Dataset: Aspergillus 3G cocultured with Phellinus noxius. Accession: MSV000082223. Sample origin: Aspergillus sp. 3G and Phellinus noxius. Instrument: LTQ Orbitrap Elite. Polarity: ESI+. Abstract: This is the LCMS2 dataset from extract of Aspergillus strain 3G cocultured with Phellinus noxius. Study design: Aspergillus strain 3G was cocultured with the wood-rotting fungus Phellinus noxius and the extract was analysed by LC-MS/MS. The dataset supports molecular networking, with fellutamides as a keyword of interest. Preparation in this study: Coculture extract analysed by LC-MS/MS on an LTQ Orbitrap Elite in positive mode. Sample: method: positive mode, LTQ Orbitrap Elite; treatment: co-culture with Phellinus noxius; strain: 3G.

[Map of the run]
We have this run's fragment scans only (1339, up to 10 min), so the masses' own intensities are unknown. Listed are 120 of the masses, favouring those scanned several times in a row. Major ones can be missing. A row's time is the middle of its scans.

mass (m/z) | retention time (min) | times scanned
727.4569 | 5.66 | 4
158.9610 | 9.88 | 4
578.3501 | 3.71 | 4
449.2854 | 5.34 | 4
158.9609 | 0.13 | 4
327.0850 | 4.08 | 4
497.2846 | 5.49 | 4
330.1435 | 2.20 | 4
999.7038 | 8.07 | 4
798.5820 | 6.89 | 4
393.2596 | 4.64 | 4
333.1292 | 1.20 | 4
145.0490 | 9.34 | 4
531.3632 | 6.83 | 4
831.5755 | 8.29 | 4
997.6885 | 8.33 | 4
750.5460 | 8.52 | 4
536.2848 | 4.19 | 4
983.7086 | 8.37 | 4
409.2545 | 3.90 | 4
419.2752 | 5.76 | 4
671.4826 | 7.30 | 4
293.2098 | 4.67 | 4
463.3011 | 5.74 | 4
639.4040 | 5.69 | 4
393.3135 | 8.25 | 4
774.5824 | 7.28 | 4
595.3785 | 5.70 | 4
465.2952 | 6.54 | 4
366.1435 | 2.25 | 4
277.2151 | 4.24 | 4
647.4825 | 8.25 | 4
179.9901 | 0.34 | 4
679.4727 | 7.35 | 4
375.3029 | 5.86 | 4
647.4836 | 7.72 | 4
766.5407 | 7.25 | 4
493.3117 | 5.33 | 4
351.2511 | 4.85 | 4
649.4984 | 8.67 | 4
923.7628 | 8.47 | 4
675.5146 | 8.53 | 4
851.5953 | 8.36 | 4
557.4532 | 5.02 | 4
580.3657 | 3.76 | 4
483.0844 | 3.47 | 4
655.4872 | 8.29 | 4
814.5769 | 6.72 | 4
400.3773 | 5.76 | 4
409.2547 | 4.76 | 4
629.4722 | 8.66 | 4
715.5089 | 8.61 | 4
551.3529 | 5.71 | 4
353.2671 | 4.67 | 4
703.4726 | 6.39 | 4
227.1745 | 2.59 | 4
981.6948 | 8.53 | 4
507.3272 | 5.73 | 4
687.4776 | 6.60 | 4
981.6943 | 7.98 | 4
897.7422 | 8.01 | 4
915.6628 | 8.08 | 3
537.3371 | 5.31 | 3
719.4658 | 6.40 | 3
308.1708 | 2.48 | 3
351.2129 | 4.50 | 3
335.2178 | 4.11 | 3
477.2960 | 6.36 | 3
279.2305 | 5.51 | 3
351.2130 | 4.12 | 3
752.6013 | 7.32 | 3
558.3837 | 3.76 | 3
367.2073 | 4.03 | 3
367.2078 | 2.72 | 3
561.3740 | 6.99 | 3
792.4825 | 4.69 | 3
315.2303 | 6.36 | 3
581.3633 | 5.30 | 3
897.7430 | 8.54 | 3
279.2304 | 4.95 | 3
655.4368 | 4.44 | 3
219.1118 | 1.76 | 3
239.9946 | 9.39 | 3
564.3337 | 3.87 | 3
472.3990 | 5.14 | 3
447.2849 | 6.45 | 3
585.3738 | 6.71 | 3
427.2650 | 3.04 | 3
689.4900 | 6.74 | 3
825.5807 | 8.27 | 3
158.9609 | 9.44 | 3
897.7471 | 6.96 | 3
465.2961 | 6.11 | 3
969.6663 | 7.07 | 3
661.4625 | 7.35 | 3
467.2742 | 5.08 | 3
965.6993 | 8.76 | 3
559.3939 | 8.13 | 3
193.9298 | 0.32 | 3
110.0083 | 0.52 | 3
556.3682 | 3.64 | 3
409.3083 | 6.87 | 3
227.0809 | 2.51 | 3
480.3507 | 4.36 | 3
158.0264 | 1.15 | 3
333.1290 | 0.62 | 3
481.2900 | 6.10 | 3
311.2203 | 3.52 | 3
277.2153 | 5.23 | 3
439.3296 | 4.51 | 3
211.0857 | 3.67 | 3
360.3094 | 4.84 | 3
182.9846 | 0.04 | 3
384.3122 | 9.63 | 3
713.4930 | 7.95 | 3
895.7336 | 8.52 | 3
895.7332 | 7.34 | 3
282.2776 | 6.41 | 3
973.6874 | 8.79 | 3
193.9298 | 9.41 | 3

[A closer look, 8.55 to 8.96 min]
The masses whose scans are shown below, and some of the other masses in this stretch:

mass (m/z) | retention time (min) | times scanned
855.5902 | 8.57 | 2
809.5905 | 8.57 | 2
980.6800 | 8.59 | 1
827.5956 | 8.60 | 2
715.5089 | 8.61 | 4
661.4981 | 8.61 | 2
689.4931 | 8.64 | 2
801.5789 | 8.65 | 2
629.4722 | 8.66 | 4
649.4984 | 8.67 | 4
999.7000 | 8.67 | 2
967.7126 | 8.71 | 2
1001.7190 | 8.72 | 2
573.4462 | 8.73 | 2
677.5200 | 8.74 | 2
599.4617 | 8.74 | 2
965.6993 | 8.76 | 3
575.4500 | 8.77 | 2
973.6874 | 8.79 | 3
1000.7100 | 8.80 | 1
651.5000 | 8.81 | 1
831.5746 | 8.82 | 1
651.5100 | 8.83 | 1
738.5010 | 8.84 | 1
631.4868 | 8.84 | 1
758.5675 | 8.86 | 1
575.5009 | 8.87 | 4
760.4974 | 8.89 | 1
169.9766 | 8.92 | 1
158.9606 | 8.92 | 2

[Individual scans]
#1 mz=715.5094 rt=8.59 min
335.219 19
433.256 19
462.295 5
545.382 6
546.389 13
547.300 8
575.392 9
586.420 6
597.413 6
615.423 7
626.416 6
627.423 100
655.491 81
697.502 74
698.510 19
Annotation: C41H72NaO8+; most likely C41H72O8 as [M+Na]+. No structure assigned.
Annotated peaks: m/z 698.510 C41H71NaO7+•; m/z 697.502 C41H70NaO7+ (loss of H2O); m/z 627.423 C36H60NaO7+ (loss of C5H12O); m/z 615.423 C35H60NaO7+ (loss of C6H12O); m/z 597.413 C35H58NaO6+ (loss of C6H14O2); m/z 433.256 C23H38NaO6+; m/z 335.219 C18H32NaO4+

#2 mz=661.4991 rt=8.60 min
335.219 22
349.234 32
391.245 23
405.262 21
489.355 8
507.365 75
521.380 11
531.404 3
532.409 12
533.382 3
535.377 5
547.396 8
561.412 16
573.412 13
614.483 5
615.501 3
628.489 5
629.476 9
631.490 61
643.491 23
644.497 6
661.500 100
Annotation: Losses from the precursor: H2O to 643.491, CH2O to 631.490, CH4O to 629.476.

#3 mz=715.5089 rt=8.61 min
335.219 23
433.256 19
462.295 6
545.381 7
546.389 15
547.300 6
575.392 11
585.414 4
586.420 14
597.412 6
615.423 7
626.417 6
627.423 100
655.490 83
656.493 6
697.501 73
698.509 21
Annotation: C41H72NaO8+; most likely C41H72O8 as [M+Na]+. No structure assigned.
Annotated peaks: m/z 698.509 C41H71NaO7+•; m/z 697.501 C41H70NaO7+ (loss of H2O); m/z 655.490 C39H68NaO6+ (loss of C2H4O2); m/z 627.423 C36H60NaO7+ (loss of C5H12O); m/z 615.423 C35H60NaO7+ (loss of C6H12O); m/z 597.412 C35H58NaO6+ (loss of C6H14O2); m/z 586.420 C34H59NaO6+•; m/z 433.256 C23H38NaO6+; m/z 335.219 C18H32NaO4+

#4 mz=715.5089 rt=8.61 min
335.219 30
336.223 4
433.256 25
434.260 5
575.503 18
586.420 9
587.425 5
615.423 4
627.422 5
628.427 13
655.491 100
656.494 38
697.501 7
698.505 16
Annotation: C41H72NaO8+; most likely C41H72O8 as [M+Na]+. No structure assigned.
Annotated peaks: m/z 697.501 C41H70NaO7+ (loss of H2O); m/z 655.491 C39H68NaO6+ (loss of C2H4O2); m/z 627.422 C36H60NaO7+ (loss of C5H12O); m/z 615.423 C35H60NaO7+ (loss of C6H12O); m/z 575.503 C37H67O4+ (loss of C4H5NaO4); m/z 433.256 C23H38NaO6+; m/z 335.219 C18H32NaO4+

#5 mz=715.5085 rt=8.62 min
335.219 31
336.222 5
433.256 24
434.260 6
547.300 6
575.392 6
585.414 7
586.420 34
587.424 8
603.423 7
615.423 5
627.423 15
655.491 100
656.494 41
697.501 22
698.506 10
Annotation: C41H72NaO8+; most likely C41H72O8 as [M+Na]+. No structure assigned.
Annotated peaks: m/z 697.501 C41H70NaO7+ (loss of H2O); m/z 655.491 C39H68NaO6+ (loss of C2H4O2); m/z 627.423 C36H60NaO7+ (loss of C5H12O); m/z 615.423 C35H60NaO7+ (loss of C6H12O); m/z 586.420 C34H59NaO6+•; m/z 433.256 C23H38NaO6+; m/z 335.219 C18H32NaO4+

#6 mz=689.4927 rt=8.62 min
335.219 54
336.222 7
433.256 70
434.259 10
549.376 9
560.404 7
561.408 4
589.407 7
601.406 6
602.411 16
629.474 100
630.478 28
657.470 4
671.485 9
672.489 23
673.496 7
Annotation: Tentative composition C39H70NaO8+.
Annotated peaks: m/z 671.485 C39H68NaO7+ (loss of H2O); m/z 657.470 C38H66NaO7+ (loss of CH4O); m/z 629.474 C37H66NaO6+ (loss of C2H4O2); m/z 601.406 C34H58NaO7+ (loss of C5H12O); m/z 589.407 C33H58NaO7+ (loss of C6H12O); m/z 433.256 C23H38NaO6+; m/z 335.219 C18H32NaO4+

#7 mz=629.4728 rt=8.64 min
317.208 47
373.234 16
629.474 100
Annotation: Tentative composition C37H66NaO6+.
Annotated peaks: m/z 629.474 C37H66NaO6+ (precursor); m/z 373.234 C21H34NaO4+; m/z 317.208 C18H30NaO3+

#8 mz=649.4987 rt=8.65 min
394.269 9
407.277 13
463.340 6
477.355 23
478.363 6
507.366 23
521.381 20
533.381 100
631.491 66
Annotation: Losses from the precursor: H2O to 631.491. Tentative formulas, best first: C37H70NaO7+ 0.40.

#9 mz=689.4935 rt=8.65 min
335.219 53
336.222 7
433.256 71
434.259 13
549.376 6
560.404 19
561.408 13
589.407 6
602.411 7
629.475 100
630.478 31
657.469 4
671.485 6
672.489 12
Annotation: Tentative composition C39H70NaO8+.
Annotated peaks: m/z 671.485 C39H68NaO7+ (loss of H2O); m/z 657.469 C38H66NaO7+ (loss of CH4O); m/z 629.475 C37H66NaO6+ (loss of C2H4O2); m/z 589.407 C33H58NaO7+ (loss of C6H12O); m/z 560.404 C32H57NaO6+•; m/z 433.256 C23H38NaO6+; m/z 335.219 C18H32NaO4+

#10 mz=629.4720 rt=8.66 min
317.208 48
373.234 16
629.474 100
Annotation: Tentative composition C37H66NaO6+.
Annotated peaks: m/z 629.474 C37H66NaO6+ (precursor); m/z 373.234 C21H34NaO4+; m/z 317.208 C18H30NaO3+

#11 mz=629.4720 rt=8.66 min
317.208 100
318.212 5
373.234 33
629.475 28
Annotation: Tentative composition C37H66NaO6+.
Annotated peaks: m/z 629.475 C37H66NaO6+ (precursor); m/z 373.234 C21H34NaO4+; m/z 317.208 C18H30NaO3+

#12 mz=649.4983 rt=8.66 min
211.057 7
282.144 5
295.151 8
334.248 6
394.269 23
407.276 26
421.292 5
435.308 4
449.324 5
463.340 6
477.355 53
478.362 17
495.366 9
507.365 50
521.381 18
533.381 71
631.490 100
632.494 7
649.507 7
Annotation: Losses from the precursor: H2O to 631.490. Tentative formulas, best first: C37H70NaO7+ 0.38; C43H69O2S+ 0.09.

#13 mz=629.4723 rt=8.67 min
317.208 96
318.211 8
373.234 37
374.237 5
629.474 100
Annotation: Tentative composition C37H66NaO6+.
Annotated peaks: m/z 629.474 C37H66NaO6+ (precursor); m/z 373.234 C21H34NaO4+; m/z 317.208 C18H30NaO3+

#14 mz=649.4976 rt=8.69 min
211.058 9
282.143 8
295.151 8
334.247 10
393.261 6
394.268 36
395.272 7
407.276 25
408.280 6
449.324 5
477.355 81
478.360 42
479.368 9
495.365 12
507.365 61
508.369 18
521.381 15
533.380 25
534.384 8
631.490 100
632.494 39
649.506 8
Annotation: Losses from the precursor: H2O to 631.490.

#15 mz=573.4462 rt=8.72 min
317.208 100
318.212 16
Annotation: Tentative composition C34H62NaO5+.
Annotated peaks: m/z 317.208 C18H30NaO3+

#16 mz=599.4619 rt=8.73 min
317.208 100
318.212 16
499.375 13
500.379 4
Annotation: C36H64NaO5+; most likely C36H64O5 as [M+Na]+. No structure assigned.
Annotated peaks: m/z 499.375 C30H52NaO4+ (loss of C6H12O); m/z 317.208 C18H30NaO3+

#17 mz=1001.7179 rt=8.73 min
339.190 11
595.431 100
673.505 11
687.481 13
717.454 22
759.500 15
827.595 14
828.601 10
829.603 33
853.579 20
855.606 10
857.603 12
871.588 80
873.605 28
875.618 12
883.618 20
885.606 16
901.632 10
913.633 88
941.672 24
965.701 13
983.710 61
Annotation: Losses from the precursor: H2O to 983.710, 2 H2O to 965.701.

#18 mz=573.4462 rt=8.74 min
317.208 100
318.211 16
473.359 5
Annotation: Tentative composition C34H62NaO5+.
Annotated peaks: m/z 473.359 C28H50NaO4+ (loss of C6H12O); m/z 317.208 C18H30NaO3+

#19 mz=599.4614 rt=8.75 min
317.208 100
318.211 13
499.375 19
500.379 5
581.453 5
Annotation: C36H64NaO5+; most likely C36H64O5 as [M+Na]+. No structure assigned.
Annotated peaks: m/z 581.453 C36H62NaO4+ (loss of H2O); m/z 499.375 C30H52NaO4+ (loss of C6H12O); m/z 317.208 C18H30NaO3+

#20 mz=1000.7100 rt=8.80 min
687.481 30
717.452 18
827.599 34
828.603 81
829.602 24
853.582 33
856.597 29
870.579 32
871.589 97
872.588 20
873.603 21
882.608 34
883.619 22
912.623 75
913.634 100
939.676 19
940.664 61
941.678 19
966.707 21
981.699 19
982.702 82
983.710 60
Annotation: Losses from the precursor: H2O to 982.702.

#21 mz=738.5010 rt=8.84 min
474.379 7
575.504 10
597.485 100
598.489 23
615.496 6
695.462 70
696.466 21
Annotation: C39H74NNaO8P+; most likely C39H74NO8P as [M+Na]+. No structure assigned.
Annotated peaks: m/z 695.462 C37H69NaO8P+ (loss of C2H5N); m/z 615.496 C37H68NaO5+ (loss of C2H6NO3P); m/z 575.504 C37H67O4+ (loss of C2H7NNaO4P)

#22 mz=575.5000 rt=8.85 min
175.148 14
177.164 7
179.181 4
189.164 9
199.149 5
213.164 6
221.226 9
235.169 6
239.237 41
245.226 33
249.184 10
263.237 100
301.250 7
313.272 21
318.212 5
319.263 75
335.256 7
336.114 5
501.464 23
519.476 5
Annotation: Tentative composition C37H67O4+.
Annotated peaks: m/z 519.476 C34H63O3+ (loss of C3H4O); m/z 319.263 C21H35O2+; m/z 313.272 C19H37O3+; m/z 263.237 C18H31O+; m/z 249.184 C16H25O2+; m/z 245.226 C18H29+; m/z 239.237 C16H31O+; m/z 235.169 C15H23O2+; m/z 221.226 C16H29+; m/z 213.164 C16H21+; m/z 199.149 C15H19+; m/z 189.164 C14H21+; m/z 177.164 C13H21+; m/z 175.148 C13H19+

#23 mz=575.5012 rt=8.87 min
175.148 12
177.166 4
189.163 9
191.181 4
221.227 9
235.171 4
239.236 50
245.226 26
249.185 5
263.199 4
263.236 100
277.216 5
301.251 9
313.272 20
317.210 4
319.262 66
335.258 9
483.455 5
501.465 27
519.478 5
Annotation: Tentative composition C37H67O4+.
Annotated peaks: m/z 519.478 C34H63O3+ (loss of C3H4O); m/z 501.465 C34H61O2+ (loss of C3H6O2); m/z 483.455 C34H59O+ (loss of C3H8O3); m/z 335.258 C21H35O3+; m/z 319.262 C21H35O2+; m/z 313.272 C19H37O3+; m/z 277.216 C18H29O2+; m/z 263.236 C18H31O+; m/z 263.199 C17H27O2+; m/z 249.185 C16H25O2+; m/z 245.226 C18H29+; m/z 239.236 C16H31O+; m/z 221.227 C16H29+; m/z 189.163 C14H21+; m/z 175.148 C13H19+

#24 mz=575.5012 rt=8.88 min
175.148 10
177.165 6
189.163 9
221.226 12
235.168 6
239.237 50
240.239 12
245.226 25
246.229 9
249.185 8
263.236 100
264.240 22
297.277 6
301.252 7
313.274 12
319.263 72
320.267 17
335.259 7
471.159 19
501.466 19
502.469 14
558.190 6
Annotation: Tentative composition C37H67O4+.
Annotated peaks: m/z 501.466 C34H61O2+ (loss of C3H6O2); m/z 335.259 C21H35O3+; m/z 319.263 C21H35O2+; m/z 313.274 C19H37O3+; m/z 301.252 C21H33O+; m/z 297.277 C19H37O2+; m/z 263.236 C18H31O+; m/z 249.185 C16H25O2+; m/z 245.226 C18H29+; m/z 239.237 C16H31O+; m/z 221.226 C16H29+; m/z 189.163 C14H21+; m/z 175.148 C13H19+

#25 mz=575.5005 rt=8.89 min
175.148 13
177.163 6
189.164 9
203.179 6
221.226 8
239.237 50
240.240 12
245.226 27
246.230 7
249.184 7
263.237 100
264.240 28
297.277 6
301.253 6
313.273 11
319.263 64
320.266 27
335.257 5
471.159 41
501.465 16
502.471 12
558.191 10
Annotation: Tentative composition C37H67O4+.
Annotated peaks: m/z 501.465 C34H61O2+ (loss of C3H6O2); m/z 335.257 C21H35O3+; m/z 319.263 C21H35O2+; m/z 313.273 C19H37O3+; m/z 301.253 C21H33O+; m/z 263.237 C18H31O+; m/z 249.184 C16H25O2+; m/z 245.226 C18H29+; m/z 239.237 C16H31O+; m/z 221.226 C16H29+; m/z 203.179 C15H23+; m/z 189.164 C14H21+; m/z 177.163 C13H21+; m/z 175.148 C13H19+

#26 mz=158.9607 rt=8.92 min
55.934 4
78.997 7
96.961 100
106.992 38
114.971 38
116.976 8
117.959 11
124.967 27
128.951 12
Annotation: Reads as inorganic or metal-containing ion.

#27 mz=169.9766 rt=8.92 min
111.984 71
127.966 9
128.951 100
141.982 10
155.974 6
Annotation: Reads as inorganic or metal-containing ion.

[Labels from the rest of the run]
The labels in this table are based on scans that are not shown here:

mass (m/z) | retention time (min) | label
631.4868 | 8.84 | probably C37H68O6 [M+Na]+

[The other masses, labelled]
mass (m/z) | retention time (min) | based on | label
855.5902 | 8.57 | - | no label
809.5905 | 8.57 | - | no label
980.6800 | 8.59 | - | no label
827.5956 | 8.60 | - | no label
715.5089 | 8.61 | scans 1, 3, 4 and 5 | probably C41H72O8 [M+Na]+
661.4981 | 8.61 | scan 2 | no label
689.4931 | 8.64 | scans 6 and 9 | tentatively C39H70NaO8+
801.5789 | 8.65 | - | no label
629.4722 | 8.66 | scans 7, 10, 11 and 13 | tentatively C37H66NaO6+
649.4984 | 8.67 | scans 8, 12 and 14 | no label
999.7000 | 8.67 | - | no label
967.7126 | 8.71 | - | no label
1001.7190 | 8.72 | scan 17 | no label
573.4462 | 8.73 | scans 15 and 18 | tentatively C34H62NaO5+
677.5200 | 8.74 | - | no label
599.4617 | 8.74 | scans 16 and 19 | probably C36H64O5 [M+Na]+
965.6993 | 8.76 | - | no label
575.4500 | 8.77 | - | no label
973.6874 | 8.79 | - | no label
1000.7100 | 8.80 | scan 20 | no label
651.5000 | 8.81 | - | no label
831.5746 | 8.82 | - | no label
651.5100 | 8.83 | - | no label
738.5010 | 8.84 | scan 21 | probably C39H74NO8P [M+Na]+
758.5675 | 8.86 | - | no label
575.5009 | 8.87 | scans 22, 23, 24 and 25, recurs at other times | tentatively C37H67O4+ (perhaps background, or a peak's tail)
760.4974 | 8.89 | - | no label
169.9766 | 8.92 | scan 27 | probably an inorganic or metal-containing ion
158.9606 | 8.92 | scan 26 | probably an inorganic or metal-containing ion